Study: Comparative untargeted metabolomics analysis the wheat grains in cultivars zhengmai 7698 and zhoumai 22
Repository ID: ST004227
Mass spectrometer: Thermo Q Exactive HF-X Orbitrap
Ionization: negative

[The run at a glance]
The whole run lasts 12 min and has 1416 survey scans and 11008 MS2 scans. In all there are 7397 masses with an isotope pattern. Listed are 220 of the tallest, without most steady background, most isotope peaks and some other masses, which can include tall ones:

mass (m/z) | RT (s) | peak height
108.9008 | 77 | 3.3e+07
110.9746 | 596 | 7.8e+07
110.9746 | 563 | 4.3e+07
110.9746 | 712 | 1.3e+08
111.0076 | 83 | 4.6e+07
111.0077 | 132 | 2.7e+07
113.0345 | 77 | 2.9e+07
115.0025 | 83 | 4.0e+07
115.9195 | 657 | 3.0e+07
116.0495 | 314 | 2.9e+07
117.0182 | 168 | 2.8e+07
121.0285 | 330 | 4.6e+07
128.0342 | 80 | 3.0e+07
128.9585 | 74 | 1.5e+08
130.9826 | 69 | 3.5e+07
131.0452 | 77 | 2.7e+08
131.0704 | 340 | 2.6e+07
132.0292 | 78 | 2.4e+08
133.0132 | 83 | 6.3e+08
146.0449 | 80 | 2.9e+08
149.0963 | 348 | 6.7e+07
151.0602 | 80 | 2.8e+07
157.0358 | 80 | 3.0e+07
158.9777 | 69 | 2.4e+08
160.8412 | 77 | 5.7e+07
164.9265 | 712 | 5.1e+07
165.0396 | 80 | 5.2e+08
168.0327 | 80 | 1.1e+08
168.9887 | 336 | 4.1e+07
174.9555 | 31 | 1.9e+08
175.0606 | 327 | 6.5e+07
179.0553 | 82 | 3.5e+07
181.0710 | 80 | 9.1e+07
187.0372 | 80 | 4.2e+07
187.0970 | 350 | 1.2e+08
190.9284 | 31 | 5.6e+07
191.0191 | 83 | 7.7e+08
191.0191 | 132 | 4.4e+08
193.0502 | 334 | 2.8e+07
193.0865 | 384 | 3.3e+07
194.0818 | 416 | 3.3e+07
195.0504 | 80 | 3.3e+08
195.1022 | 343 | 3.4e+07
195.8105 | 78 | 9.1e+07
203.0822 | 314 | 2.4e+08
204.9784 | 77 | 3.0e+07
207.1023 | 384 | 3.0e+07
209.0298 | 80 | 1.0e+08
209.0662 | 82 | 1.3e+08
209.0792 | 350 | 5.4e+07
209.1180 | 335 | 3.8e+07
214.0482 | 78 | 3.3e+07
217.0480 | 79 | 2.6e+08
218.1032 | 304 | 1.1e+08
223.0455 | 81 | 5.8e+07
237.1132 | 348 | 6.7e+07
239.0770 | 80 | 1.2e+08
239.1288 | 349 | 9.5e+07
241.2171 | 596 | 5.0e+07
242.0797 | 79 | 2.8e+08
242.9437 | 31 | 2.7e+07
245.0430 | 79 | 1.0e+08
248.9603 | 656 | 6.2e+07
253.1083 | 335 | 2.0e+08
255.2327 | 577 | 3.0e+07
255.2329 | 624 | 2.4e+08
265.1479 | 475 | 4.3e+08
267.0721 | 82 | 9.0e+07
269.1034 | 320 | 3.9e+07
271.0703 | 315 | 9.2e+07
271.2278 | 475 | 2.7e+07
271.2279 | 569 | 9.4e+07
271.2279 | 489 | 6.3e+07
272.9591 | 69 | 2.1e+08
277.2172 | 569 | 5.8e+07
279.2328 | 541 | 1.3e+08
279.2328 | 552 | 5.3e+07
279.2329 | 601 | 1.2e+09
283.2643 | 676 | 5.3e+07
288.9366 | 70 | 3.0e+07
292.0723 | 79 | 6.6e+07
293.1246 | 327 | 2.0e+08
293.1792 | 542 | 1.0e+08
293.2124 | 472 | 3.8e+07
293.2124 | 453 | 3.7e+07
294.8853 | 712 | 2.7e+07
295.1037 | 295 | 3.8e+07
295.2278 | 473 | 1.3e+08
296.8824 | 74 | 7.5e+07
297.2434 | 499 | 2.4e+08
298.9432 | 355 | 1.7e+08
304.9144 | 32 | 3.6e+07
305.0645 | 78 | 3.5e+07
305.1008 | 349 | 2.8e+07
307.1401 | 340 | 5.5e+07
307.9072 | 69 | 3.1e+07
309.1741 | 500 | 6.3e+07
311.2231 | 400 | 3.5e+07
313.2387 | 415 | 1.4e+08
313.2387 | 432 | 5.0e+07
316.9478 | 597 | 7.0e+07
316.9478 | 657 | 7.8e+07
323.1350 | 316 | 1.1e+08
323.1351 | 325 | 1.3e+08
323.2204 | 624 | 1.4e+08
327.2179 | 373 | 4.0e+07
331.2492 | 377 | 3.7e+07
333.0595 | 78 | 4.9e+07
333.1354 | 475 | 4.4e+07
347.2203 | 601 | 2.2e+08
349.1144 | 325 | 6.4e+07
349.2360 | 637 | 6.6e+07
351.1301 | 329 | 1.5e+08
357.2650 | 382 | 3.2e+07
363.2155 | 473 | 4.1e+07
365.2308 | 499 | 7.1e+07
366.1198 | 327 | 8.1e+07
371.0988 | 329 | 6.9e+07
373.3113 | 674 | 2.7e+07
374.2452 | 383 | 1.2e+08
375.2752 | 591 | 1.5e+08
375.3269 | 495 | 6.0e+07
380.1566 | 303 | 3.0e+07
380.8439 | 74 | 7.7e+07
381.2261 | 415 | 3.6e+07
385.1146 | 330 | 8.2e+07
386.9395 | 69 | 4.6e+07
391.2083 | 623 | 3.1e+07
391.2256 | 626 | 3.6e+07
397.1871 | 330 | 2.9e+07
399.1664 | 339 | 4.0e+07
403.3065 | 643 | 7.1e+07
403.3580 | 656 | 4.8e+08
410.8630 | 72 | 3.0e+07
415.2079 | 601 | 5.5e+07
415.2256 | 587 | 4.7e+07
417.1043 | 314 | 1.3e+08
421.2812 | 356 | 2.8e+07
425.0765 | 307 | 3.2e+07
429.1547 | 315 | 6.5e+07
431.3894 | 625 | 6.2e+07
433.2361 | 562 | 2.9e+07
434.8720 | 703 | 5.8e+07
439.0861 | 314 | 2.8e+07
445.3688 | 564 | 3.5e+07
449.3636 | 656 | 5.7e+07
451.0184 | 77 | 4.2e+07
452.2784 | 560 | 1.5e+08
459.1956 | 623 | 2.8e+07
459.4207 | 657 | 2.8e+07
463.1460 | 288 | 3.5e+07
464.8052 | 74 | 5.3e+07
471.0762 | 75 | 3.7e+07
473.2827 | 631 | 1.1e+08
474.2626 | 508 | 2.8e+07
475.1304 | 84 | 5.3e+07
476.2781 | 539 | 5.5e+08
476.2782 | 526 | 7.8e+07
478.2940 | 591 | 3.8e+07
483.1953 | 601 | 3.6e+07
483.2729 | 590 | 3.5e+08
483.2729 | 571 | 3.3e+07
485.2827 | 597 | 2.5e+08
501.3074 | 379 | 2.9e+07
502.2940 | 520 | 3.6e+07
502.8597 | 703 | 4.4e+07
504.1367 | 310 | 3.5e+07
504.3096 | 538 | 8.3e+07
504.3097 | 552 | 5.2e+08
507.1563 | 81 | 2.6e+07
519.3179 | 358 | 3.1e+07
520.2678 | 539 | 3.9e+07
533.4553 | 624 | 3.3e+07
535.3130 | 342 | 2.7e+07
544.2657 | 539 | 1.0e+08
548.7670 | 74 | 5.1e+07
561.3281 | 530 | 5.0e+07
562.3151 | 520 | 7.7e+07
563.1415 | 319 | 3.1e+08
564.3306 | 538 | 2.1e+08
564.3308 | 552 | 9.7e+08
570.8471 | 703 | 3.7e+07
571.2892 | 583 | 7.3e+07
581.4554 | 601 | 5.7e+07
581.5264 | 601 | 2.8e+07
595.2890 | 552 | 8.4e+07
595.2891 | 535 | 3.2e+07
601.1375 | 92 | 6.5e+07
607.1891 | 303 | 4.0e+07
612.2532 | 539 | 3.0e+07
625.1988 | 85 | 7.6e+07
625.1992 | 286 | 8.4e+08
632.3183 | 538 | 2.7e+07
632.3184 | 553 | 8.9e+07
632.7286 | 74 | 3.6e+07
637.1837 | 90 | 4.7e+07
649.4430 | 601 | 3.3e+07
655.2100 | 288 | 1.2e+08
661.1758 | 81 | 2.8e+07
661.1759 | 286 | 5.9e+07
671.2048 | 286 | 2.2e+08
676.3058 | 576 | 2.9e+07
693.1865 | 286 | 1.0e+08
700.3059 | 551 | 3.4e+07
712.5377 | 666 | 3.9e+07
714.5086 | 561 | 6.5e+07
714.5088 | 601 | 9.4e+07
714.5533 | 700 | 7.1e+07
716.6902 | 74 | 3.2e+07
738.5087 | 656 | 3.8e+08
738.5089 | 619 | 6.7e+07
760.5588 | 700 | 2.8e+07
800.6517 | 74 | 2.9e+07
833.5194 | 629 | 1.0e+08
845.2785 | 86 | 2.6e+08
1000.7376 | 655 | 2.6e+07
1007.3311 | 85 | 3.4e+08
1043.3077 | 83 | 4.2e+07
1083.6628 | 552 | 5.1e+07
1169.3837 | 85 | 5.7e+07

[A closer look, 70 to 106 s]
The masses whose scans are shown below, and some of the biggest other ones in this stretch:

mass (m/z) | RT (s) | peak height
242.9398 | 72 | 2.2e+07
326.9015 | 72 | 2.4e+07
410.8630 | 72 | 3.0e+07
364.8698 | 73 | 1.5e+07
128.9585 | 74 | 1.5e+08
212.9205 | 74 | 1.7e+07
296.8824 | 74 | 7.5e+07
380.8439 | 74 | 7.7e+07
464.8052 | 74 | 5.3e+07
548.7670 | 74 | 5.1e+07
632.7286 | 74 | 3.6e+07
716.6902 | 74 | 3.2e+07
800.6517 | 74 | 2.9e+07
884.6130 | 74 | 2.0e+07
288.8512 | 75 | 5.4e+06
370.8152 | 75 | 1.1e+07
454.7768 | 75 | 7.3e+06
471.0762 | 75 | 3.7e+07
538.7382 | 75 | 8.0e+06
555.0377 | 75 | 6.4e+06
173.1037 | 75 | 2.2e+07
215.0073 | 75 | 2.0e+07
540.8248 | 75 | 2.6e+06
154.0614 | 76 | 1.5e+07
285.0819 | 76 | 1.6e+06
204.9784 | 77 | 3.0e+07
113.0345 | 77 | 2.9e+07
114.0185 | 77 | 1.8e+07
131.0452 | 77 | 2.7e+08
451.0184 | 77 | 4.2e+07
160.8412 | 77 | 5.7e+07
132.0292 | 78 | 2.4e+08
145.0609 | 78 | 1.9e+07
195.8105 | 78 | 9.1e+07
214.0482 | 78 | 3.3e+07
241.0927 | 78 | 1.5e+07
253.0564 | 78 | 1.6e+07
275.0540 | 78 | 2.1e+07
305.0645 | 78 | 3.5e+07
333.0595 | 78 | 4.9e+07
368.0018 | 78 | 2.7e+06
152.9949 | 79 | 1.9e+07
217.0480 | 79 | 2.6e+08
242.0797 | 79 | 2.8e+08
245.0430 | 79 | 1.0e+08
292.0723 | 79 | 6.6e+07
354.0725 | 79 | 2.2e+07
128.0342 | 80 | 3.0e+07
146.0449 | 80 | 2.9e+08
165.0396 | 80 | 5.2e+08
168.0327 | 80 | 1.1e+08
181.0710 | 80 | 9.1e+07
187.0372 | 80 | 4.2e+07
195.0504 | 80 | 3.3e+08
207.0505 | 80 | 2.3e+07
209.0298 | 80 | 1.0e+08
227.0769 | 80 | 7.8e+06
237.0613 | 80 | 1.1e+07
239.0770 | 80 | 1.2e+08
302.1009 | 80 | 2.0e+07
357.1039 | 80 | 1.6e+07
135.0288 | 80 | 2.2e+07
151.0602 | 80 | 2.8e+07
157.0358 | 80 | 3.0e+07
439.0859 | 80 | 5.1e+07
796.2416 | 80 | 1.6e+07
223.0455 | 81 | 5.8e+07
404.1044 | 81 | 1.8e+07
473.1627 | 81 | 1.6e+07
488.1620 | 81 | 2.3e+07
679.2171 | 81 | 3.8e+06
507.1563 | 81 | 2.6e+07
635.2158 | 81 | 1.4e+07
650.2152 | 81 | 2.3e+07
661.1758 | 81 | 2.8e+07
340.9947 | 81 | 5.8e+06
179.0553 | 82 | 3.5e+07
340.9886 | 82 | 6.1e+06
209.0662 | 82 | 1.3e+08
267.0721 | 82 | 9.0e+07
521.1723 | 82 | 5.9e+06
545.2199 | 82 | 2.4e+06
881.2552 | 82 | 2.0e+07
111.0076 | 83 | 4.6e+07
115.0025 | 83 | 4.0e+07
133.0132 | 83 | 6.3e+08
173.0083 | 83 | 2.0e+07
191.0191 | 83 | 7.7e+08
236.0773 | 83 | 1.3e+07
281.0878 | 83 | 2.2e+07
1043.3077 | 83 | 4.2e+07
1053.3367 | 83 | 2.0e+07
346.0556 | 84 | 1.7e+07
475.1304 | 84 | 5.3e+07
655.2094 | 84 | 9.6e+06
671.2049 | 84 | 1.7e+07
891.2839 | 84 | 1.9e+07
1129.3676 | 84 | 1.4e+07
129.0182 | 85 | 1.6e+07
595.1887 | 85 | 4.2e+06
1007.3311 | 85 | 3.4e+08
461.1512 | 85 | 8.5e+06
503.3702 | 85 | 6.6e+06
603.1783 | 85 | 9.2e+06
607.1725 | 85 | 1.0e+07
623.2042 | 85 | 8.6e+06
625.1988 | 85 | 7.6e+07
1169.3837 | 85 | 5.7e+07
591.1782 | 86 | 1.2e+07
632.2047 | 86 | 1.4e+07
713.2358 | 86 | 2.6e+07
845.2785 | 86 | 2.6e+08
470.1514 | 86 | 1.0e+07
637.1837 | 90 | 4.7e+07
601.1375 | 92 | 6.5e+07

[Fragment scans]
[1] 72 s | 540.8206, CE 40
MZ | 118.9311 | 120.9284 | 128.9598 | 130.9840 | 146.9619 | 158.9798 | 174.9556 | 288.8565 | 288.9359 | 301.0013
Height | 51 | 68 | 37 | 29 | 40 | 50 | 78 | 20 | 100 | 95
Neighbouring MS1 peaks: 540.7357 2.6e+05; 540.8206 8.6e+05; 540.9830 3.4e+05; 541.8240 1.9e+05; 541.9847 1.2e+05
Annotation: Reads as inorganic or metal-containing ion. Estimated probability 0.80.

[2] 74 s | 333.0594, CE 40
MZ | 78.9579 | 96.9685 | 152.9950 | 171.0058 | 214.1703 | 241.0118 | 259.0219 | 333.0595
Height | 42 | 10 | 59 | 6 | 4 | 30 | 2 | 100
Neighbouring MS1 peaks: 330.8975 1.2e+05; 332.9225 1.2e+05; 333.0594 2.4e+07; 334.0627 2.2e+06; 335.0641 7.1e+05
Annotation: Losses from the precursor: C6H10O5 to 171.0058, C6H12O6 to 152.9950.

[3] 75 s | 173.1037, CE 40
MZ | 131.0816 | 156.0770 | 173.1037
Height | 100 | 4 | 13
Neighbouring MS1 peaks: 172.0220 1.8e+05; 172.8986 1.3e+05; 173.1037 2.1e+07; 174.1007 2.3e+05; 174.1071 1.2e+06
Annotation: Composition C6H13N4O2-; not identified further. Estimated probability 1.00. Likely class: Carboxylic acids and derivatives.
Peaks:
- 173.1037 = C6H13N4O2- precursor
- 156.0770 = C6H10N3O2- loss of NH3
- 131.0816 = C5H11N2O2- loss of CH2N2

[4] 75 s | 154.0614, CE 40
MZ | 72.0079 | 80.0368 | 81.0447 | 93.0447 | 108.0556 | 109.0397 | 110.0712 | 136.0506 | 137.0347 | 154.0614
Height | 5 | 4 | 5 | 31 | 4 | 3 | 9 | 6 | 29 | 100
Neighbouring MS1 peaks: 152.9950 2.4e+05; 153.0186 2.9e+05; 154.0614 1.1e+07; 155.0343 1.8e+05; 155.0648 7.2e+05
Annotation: Composition C6H8N3O2-; not identified further. Estimated probability 1.00. Likely class: Carboxylic acids and derivatives.
Peaks:
- 154.0614 = C6H8N3O2- precursor
- 137.0347 = C6H5N2O2- loss of NH3
- 136.0506 = C6H6N3O- loss of H2O
- 110.0712 = C5H8N3- loss of CO2
- 109.0397 = C5H5N2O- loss of CH3NO
- 108.0556 = C5H6N3- loss of CH2O2
- 93.0447 = C5H5N2- loss of CH3NO2
- 81.0447 = C4H5N2- loss of C2H3NO2
- 80.0368 = C4H4N2-•
- 72.0079 = C2H2NO2- loss of C4H6N2

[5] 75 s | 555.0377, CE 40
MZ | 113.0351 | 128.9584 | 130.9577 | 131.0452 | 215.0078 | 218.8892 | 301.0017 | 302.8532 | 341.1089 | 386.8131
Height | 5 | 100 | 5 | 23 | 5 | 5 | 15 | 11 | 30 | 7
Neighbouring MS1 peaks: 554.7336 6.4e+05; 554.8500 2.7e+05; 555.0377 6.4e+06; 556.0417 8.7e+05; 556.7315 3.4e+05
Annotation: Reads as inorganic or metal-containing ion. This scan alone may not settle the call. Estimated probability 0.78.

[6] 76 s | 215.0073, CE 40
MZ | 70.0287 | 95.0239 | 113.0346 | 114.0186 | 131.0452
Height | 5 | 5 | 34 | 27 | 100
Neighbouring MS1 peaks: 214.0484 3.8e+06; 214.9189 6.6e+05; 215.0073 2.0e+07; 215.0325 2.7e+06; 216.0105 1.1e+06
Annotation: No confident match or formula.

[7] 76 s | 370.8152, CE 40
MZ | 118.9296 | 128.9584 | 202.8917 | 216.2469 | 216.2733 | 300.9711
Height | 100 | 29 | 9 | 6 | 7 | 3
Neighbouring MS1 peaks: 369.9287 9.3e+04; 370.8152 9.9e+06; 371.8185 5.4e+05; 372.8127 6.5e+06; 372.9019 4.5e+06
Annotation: Reads as inorganic or metal-containing ion. Estimated probability 0.80.

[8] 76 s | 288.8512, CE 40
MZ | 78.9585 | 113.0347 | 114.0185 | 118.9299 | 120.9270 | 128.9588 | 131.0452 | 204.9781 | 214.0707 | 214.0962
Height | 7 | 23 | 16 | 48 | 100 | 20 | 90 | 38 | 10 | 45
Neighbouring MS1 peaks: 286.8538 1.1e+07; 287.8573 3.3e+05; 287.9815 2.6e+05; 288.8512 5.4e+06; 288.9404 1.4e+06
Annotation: No annotation.

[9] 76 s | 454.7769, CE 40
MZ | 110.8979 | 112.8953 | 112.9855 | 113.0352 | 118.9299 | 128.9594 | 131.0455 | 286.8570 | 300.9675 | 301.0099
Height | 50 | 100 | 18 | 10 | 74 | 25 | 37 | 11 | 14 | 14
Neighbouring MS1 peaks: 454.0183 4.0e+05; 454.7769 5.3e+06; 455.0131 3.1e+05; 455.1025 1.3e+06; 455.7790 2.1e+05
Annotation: Reads as inorganic or metal-containing ion. Estimated probability 0.80.

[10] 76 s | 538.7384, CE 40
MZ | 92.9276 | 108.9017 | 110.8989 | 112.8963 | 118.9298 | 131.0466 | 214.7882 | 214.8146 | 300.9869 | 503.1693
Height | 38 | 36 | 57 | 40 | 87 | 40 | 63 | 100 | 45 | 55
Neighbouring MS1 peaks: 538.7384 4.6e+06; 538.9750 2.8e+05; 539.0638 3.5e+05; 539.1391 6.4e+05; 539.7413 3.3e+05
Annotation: Reads as inorganic or metal-containing ion. Estimated probability 0.65.

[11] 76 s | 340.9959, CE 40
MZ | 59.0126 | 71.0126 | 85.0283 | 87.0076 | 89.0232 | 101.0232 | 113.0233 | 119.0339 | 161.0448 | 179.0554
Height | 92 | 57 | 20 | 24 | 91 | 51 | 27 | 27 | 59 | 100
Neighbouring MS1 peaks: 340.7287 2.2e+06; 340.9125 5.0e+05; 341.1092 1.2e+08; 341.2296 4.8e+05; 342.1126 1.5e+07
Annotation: No confident match or formula. The spectrum may be mixed.

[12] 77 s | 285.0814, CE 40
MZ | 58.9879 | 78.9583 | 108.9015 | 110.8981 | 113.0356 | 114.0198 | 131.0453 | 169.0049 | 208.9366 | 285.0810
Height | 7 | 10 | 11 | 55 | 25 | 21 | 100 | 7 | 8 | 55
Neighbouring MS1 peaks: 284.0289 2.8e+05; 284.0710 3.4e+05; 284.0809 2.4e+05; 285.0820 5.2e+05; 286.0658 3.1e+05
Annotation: Best ion formula, uncertain: C9H17O10-. Another ion of the same compound would help confirm this. Some main peaks are unassigned, so the spectrum may be mixed.

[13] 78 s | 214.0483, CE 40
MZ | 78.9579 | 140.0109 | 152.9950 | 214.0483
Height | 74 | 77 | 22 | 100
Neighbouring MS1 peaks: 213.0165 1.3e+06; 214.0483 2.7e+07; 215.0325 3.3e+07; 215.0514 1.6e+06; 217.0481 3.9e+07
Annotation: Composition C5H13NO6P-; not identified further. Estimated probability 1.00. Likely class: Glycerophospholipids.
Peaks:
- 214.0483 = C5H13NO6P- precursor
- 152.9950 = C3H6O5P- loss of C2H7NO
- 140.0109 = C2H7NO4P- loss of C3H6O2
- 78.9579 = O3P-

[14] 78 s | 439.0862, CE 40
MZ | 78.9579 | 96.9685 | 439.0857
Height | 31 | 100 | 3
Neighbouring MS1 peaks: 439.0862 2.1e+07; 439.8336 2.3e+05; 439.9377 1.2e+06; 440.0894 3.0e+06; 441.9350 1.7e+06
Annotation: Best ion formula, uncertain: C12H24O15P-. Estimated probability 0.67.
Peaks:
- 439.0857 = C12H24O15P- precursor
- 96.9685 = H2O4P-
- 78.9579 = O3P-

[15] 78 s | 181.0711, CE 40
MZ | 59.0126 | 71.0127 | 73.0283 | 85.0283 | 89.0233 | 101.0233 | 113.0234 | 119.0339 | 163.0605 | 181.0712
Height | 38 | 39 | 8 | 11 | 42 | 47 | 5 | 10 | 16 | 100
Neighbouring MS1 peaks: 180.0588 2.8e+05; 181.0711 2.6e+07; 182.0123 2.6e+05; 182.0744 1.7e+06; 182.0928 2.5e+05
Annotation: Level 3: C6H14O6 | [M-H]- | Mannitol or isomer | OCC(O)C(O)C(O)C(O)CO. Belongs to Organic oxygen compounds / Organooxygen compounds.
Peaks:
- 181.0712 = C6H13O6- precursor
- 163.0605 = C6H11O5- loss of H2O
- 119.0339 = C4H7O4- loss of C2H6O2
- 113.0234 = C5H5O3-
- 101.0233 = C4H5O3-
- 89.0233 = C3H5O3- loss of C3H8O3
- 85.0283 = C4H5O2-
- 73.0283 = C3H5O2-
- 71.0127 = C3H3O2-
- 59.0126 = C2H3O2-

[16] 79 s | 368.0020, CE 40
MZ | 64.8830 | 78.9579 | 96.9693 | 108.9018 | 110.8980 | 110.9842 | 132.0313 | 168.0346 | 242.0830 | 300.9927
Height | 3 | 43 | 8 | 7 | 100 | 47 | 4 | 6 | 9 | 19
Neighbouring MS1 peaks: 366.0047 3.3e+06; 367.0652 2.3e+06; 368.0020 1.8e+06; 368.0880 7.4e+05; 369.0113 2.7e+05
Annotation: Reads as inorganic or metal-containing ion. Estimated probability 0.65.

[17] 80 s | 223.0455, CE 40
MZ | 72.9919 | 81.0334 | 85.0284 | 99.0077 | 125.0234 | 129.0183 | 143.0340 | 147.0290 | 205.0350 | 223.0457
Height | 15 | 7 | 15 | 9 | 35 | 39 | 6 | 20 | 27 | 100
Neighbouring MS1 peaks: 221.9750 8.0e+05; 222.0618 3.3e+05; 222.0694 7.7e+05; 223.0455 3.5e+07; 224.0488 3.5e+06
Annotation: Composition C7H11O8-; not identified further. Estimated probability 1.00. Likely class: Organooxygen compounds.
Peaks:
- 223.0457 = C7H11O8- precursor
- 147.0290 = C5H7O5- loss of C2H4O3
- 143.0340 = C6H7O4- loss of CH4O4
- 129.0183 = C5H5O4- loss of C2H6O4
- 125.0234 = C6H5O3-
- 99.0077 = C4H3O3-
- 85.0284 = C4H5O2-
- 81.0334 = C5H5O-
- 72.9919 = C2HO3-

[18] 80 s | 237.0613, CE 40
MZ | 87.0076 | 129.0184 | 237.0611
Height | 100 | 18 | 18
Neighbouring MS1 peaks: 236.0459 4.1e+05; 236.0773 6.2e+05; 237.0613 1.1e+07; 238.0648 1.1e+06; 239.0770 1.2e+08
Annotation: Composition C8H13O8-; not identified further. Estimated probability 1.00.
Peaks:
- 237.0611 = C8H13O8- precursor
- 129.0184 = C5H5O4-
- 87.0076 = C3H3O3-

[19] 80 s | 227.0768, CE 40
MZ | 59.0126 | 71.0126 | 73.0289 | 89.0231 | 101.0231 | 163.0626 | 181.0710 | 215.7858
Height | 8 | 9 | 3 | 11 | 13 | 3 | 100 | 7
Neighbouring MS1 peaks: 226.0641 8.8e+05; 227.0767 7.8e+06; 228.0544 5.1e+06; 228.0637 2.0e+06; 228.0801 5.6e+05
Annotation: Elutes with scan 15, and together they fit one molecule, C6H14O6, as [M-H]- there and [M+HCOO]- here. The ion is then C7H15O8-.
Peaks:
- 181.0710 = C6H13O6- loss of CH2O2
- 101.0231 = C4H5O3-
- 89.0231 = C3H5O3-
- 71.0126 = C3H3O2-
- 59.0126 = C2H3O2-

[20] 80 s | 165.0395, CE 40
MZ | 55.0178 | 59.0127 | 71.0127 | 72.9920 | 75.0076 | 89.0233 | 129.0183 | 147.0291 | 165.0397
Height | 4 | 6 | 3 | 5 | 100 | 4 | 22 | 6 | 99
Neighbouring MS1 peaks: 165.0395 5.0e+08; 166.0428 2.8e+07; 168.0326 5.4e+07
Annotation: Composition C5H9O6-; not identified further. Estimated probability 1.00. Likely class: Organooxygen compounds.
Peaks:
- 165.0397 = C5H9O6- precursor
- 147.0291 = C5H7O5- loss of H2O
- 129.0183 = C5H5O4- loss of 2 H2O
- 75.0076 = C2H3O3- loss of C3H6O3
- 72.9920 = C2HO3- loss of C3H8O3
- 59.0127 = C2H3O2-
- 55.0178 = C3H3O-

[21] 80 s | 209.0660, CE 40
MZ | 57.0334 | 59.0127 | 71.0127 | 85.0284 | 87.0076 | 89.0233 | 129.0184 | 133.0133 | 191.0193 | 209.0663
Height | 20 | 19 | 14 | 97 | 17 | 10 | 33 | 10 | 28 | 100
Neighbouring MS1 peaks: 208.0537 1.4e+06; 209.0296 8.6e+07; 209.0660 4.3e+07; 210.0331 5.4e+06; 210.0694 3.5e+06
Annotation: Likely formula C7H14O7 ([M-H]-, ion C7H13O7-). Estimated probability 0.97.
Peaks:
- 209.0663 = C7H13O7- precursor
- 133.0133 = C4H5O5- loss of C3H8O2
- 129.0184 = C5H5O4-
- 89.0233 = C3H5O3-
- 87.0076 = C3H3O3-
- 85.0284 = C4H5O2-
- 71.0127 = C3H3O2-
- 59.0127 = C2H3O2-
- 57.0334 = C3H5O-
Ranked candidates for C7H14O7 [M-H]-:
- 2,4,5,6-tetrahydroxy-3-methoxyhexanoic acid, COC(C(O)C(=O)O)C(O)C(O)CO (in silico), p=12%
- COC(CO)C(O)C(O)C(O)C(=O)O (in silico), p=3%
- other, p=85%

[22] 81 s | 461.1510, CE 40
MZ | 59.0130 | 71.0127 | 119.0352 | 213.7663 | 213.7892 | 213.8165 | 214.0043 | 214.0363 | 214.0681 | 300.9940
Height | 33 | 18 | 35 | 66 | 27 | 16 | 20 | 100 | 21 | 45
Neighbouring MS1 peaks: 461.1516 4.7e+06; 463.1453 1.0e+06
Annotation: Best ion formula, uncertain: C16H29O15-. This scan alone may not settle the call. Some main peaks are unassigned, so the spectrum may be mixed.

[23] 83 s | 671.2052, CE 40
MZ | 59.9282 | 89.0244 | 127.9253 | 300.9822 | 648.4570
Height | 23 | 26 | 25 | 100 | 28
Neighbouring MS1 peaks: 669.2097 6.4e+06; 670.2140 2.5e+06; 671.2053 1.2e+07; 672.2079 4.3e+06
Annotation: Composition C26H39O20-; not identified further. Another ion of the same compound would help confirm this. Estimated probability 0.93.
Peaks:
- 89.0244 = C3H5O3-

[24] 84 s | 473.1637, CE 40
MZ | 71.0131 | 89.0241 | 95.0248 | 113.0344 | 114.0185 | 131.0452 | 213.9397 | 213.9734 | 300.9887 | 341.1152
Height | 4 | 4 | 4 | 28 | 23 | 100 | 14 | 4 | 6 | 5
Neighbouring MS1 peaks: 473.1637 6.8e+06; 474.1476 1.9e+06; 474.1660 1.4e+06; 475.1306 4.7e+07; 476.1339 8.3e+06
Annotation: Not annotated.

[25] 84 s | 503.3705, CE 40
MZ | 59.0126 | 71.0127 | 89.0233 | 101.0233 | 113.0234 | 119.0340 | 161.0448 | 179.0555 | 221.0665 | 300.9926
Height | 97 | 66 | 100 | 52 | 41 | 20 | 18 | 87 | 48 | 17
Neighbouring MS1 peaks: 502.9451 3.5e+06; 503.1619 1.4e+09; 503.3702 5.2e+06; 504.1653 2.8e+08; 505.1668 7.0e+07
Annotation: No confident match or formula. The spectrum may be mixed.

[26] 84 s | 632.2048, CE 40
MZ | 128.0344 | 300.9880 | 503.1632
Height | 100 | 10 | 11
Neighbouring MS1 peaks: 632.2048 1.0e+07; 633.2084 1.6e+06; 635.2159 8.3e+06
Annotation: Tentative formulas, best first: C34H35NO9P- 0.10.

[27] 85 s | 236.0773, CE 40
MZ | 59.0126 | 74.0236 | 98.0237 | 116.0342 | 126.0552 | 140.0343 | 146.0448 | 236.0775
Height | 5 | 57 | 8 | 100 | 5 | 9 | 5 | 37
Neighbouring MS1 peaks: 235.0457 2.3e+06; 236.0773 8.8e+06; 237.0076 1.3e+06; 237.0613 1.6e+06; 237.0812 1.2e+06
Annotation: Composition C8H14NO7-; not identified further. Estimated probability 0.99. Likely class: Carboxylic acids and derivatives.
Peaks:
- 236.0775 = C8H14NO7- precursor
- 146.0448 = C5H8NO4- loss of C3H6O3
- 140.0343 = C6H6NO3-
- 126.0552 = C6H8NO2-
- 116.0342 = C4H6NO3-
- 98.0237 = C4H4NO2-
- 74.0236 = C2H4NO2-
- 59.0126 = C2H3O2-

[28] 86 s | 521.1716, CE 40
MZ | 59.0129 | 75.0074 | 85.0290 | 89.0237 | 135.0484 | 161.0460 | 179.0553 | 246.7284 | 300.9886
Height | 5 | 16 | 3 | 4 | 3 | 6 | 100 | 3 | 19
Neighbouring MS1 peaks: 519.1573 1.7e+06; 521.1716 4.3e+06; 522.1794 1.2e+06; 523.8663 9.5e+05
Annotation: Best ion formula, uncertain: C18H33O17-. Estimated probability 0.67.
Peaks:
- 179.0553 = C6H11O6-
- 75.0074 = C2H3O3-
- 59.0129 = C2H3O2-

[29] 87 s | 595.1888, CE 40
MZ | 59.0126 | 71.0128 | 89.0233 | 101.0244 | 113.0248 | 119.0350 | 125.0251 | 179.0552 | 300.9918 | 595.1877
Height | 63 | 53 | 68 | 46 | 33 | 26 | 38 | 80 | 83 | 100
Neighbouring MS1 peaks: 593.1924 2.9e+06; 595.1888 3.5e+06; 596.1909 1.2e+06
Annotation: Unknown.

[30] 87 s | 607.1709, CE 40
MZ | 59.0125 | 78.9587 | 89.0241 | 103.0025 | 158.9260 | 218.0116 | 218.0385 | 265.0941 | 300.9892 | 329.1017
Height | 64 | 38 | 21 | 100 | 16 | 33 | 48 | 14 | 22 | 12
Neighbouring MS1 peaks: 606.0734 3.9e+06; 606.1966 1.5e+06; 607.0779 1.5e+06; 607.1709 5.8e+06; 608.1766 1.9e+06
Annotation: Best ion formula, uncertain: C21H35O20-. Another ion of the same compound would help confirm this.

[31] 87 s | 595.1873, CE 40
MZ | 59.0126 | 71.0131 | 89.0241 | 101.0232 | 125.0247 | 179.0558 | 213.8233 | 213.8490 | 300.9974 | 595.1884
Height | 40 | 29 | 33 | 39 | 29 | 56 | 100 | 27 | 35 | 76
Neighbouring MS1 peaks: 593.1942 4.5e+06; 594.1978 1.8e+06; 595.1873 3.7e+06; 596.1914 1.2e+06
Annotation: Unassigned.

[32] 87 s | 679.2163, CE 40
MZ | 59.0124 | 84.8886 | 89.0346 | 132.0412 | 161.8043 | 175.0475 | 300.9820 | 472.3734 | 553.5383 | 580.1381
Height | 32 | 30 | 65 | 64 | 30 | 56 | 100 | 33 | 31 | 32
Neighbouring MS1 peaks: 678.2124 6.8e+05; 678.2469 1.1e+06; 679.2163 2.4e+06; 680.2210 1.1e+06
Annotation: Level 4: C29H38BrF2N8O4-.
Peaks:
- 580.1381 = C28H27BrF2N6O-•
- 132.0412 = C3H6N3O3-
- 89.0346 = C2H5N2O2-

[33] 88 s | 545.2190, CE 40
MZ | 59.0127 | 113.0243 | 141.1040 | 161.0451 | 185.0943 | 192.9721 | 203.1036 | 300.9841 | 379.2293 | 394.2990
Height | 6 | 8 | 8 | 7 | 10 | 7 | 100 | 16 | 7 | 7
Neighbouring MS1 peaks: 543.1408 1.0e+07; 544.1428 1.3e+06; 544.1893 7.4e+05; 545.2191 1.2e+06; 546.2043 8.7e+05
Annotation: Unassigned.

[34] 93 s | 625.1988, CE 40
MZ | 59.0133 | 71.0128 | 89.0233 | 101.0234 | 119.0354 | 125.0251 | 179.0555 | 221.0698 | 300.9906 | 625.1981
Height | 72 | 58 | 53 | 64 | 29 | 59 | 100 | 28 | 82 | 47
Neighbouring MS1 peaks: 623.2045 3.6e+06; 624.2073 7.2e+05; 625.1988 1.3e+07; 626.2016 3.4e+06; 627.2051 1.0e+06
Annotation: Tentatively COc1ccc(OC2OC(COC3OC(COC4OC(CO)C(O)C(O)C4O)C(O)C(O)C3O)C(O)C(O)C2O)cc1O or a related isomer (C25H38O18, [M-H]-). Estimated probability 0.51.
Peaks:
- 625.1981 = C25H37O18- precursor
- 179.0555 = C6H11O6-
- 101.0234 = C4H5O3-
- 89.0233 = C3H5O3-
- 71.0128 = C3H3O2-
- 59.0133 = C2H3O2-

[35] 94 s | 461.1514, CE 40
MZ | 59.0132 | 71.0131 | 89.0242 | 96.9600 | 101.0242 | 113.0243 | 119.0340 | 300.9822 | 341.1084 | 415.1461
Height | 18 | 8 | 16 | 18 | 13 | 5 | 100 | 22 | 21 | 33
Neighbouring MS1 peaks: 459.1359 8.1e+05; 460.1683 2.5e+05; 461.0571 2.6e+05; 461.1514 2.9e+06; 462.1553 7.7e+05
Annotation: Best ion formula, uncertain: C16H29O15-. Estimated probability 0.80.
Peaks:
- 119.0340 = C4H7O4-
- 113.0243 = C5H5O3-
- 101.0242 = C4H5O3-
- 89.0242 = C3H5O3-
- 71.0131 = C3H3O2-
- 59.0132 = C2H3O2-

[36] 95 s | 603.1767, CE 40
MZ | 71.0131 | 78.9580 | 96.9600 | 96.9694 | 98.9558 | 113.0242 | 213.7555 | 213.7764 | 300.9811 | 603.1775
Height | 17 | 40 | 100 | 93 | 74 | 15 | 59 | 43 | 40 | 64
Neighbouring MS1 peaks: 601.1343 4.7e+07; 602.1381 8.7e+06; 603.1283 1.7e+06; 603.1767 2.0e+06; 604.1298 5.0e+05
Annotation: Tentative formulas, best first: C26H37O12P2- 0.43. The spectrum may be mixed.

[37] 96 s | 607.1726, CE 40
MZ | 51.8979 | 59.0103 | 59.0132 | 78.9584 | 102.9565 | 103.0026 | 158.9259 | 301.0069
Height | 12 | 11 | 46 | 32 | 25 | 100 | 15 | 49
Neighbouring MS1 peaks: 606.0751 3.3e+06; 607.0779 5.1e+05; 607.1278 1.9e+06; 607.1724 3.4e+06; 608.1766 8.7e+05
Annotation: No confident match or formula.

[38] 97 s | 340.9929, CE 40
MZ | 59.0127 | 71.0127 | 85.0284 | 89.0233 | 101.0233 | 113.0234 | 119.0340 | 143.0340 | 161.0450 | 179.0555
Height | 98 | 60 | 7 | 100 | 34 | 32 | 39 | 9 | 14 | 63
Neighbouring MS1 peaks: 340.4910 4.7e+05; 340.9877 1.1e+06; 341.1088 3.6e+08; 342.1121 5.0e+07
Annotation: Not annotated.

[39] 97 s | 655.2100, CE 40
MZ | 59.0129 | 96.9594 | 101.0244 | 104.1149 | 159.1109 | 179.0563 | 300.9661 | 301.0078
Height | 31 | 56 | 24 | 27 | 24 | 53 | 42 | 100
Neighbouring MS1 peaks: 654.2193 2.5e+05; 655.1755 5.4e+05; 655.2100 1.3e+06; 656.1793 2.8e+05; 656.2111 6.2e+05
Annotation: Best ion formula, uncertain: C26H39O19-. This scan alone may not settle the call.

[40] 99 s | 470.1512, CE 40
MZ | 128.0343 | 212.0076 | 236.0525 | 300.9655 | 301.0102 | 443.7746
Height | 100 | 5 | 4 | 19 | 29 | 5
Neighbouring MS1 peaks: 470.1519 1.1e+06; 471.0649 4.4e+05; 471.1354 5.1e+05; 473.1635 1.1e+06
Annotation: Best ion formula, uncertain: C17H28NO14-. Estimated probability 0.66.
Peaks:
- 128.0343 = C5H6NO3-
Ranked candidates for C17H29NO14 [M-H]-:
- NC(CCC(=O)OCC1OC(OC2(CO)OC(CO)C(O)C2O)C(O)C(O)C1O)C(=O)O, p=7%
- Glycan 6-Sialylgalactose, CC(=O)NC1C(O)CC(OCC2OC(O)C(O)C(O)C2O)(C(=O)O)OC1C(O)C(O)CO, p=6%
- NC(CCC(=O)OCC1OC(OC2C(CO)OC(O)C(O)C2O)C(O)C(O)C1O)C(=O)O, p=6%
- NC(CCC(=O)OCC1(OC2OC(CO)C(O)C(O)C2O)OC(CO)C(O)C1O)C(=O)O, p=4%
- NC(CCC(=O)OC1C(OC2C(CO)OC(O)C(O)C2O)OC(CO)C(O)C1O)C(=O)O, p=3%
- other, p=74%

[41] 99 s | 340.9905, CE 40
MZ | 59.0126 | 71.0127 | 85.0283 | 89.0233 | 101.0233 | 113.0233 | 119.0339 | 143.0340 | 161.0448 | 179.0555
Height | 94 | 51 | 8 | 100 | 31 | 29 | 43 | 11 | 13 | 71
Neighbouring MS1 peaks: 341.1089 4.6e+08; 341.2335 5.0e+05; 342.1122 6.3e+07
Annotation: No confident match or formula. The spectrum may be mixed.

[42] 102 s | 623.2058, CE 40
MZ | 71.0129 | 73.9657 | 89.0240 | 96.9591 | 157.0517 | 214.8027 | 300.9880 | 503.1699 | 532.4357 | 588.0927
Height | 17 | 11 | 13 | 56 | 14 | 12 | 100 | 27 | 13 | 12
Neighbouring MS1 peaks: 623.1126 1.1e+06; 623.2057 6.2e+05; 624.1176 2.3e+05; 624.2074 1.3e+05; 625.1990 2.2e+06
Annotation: Not annotated. The spectrum may be mixed.

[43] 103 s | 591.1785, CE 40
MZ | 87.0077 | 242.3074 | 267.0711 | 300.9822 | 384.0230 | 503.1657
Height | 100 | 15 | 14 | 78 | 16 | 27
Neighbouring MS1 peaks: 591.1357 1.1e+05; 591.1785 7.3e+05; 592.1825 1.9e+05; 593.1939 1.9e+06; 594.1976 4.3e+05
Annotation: Best ion formula, uncertain: C21H35O19-. This scan alone may not settle the call. Estimated probability 0.82.
Peaks:
- 267.0711 = C9H15O9-
- 87.0077 = C3H3O3-

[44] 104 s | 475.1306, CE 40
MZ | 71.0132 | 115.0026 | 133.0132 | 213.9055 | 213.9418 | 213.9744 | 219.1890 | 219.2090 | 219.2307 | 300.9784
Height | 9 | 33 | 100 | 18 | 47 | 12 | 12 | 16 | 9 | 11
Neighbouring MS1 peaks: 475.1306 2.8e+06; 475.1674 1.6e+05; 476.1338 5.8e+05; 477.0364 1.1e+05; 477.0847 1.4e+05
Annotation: Best ion formula, uncertain: C16H27O16-. Another ion of the same compound would help confirm this. Estimated probability 0.71.
Peaks:
- 133.0132 = C4H5O5-
- 115.0026 = C4H3O4-
- 71.0132 = C3H3O2-

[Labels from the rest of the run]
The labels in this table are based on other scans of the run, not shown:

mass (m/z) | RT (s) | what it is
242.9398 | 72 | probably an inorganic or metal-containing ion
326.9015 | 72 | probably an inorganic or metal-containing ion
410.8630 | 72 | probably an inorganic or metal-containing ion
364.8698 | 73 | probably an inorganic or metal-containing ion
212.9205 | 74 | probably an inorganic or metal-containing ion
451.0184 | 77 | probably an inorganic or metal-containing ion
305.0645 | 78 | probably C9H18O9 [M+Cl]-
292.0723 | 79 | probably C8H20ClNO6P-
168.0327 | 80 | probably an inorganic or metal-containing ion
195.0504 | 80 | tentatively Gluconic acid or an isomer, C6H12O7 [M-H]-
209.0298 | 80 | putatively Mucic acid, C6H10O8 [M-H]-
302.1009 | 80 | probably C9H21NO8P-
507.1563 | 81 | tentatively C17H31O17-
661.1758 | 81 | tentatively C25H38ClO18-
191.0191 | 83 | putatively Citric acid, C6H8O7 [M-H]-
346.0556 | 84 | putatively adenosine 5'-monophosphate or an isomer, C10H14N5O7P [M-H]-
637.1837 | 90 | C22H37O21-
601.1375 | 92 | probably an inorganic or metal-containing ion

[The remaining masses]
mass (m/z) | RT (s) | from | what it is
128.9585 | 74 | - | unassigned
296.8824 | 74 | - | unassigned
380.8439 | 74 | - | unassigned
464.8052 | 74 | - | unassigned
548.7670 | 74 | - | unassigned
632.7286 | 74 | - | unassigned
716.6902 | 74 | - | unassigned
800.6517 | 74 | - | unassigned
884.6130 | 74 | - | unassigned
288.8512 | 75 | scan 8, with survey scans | probably an isotope peak of 286.8538
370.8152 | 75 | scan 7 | probably an inorganic or metal-containing ion
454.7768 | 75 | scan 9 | probably an inorganic or metal-containing ion
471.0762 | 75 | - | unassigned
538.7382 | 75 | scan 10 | probably an inorganic or metal-containing ion
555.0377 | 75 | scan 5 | probably an inorganic or metal-containing ion
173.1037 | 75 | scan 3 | C6H13N4O2-
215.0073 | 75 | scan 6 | unassigned
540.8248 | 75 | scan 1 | probably an inorganic or metal-containing ion
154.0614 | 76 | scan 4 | C6H8N3O2-
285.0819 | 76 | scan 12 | tentatively C9H17O10- (the spectrum may be mixed)
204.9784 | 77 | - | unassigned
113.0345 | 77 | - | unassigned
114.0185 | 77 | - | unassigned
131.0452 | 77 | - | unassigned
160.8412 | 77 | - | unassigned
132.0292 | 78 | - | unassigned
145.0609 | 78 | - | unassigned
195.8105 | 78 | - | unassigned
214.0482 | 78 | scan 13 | C5H13NO6P-
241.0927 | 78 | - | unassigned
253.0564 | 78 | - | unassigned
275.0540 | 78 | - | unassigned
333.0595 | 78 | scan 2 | unassigned
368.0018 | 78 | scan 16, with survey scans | probably an isotope peak of 366.0047
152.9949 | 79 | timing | probably an in-source fragment of the molecule that gives 214.0482 (C5H13NO6P-)
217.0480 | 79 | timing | probably [M+Cl]- of the molecule that gives 181.0710 (tentatively Mannitol or an isomer)
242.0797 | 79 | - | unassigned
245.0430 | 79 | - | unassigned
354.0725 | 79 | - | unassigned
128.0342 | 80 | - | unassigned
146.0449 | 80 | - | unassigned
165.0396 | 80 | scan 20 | C5H9O6-
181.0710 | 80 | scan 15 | tentatively Mannitol or an isomer, C6H14O6 [M-H]-
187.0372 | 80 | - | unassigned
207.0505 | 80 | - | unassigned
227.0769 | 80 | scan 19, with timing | probably [M+HCOO]- of the molecule that gives 181.0710 (tentatively Mannitol or an isomer)
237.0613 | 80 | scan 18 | C8H13O8-
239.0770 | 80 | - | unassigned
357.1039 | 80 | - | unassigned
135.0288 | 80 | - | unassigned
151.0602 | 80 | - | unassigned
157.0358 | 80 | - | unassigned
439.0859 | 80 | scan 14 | tentatively C12H24O15P-
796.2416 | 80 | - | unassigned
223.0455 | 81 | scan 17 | C7H11O8-
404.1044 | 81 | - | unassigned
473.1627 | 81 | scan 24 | unassigned
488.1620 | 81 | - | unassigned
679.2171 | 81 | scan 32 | C29H38BrF2N8O4-
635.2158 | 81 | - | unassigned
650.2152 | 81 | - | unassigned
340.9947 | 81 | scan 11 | unassigned
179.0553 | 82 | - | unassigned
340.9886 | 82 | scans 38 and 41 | unassigned
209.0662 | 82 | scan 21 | probably C7H14O7 [M-H]-
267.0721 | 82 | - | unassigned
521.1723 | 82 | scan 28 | tentatively C18H33O17-
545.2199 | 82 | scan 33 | unassigned
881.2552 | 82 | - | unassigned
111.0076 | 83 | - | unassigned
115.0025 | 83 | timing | probably an in-source fragment of the molecule that gives 475.1304 (tentatively C16H27O16-)
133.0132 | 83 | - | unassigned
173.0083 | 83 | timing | probably [M-H-H2O]- of the molecule that gives 191.0191 (putatively Citric acid)
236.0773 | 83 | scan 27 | C8H14NO7-
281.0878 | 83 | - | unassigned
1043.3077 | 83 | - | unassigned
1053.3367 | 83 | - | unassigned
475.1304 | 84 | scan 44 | tentatively C16H27O16-
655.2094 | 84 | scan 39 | tentatively C26H39O19-
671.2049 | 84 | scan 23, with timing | probably [M+HCOO]- of the molecule that gives 625.1988 (C25H38O18)
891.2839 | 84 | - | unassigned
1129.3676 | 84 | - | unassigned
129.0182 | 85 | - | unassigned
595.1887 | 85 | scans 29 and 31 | unassigned
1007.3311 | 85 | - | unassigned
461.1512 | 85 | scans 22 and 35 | tentatively C16H29O15- (the spectrum may be mixed)
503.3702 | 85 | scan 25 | unassigned
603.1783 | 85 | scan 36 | unassigned
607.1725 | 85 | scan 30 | tentatively C21H35O20-
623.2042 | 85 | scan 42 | unassigned
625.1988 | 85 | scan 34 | tentatively COc1ccc(OC2OC(COC3OC(COC4OC(CO)C(O)C(O)C4O)C(O)C(O)C3O)C(O)C(O)C2O)cc1O or an isomer, C25H38O18 [M-H]-
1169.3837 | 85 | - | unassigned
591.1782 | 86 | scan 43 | tentatively C21H35O19-
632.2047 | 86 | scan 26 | unassigned
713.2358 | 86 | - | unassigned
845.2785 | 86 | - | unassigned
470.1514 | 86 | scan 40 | tentatively C17H28NO14-

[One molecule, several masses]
- At 80 s, 3 masses probably come from one molecule, tentatively Mannitol or an isomer (C6H14O6): 181.0710 [M-H]-, 227.0769 [M+HCOO]- and 217.0480 [M+Cl]-.
- At 83 s, 2 masses probably come from one molecule, putatively Citric acid (C6H8O7): 191.0191 [M-H]- and 173.0083 [M-H-H2O]-.
- At 85 s, 2 masses probably come from one molecule, tentatively COc1ccc(OC2OC(COC3OC(COC4OC(CO)C(O)C(O)C4O)C(O)C(O)C3O)C(O)C(O)C2O)cc1O or an isomer (C25H38O18): 625.1988 [M-H]- and 671.2049 [M+HCOO]-.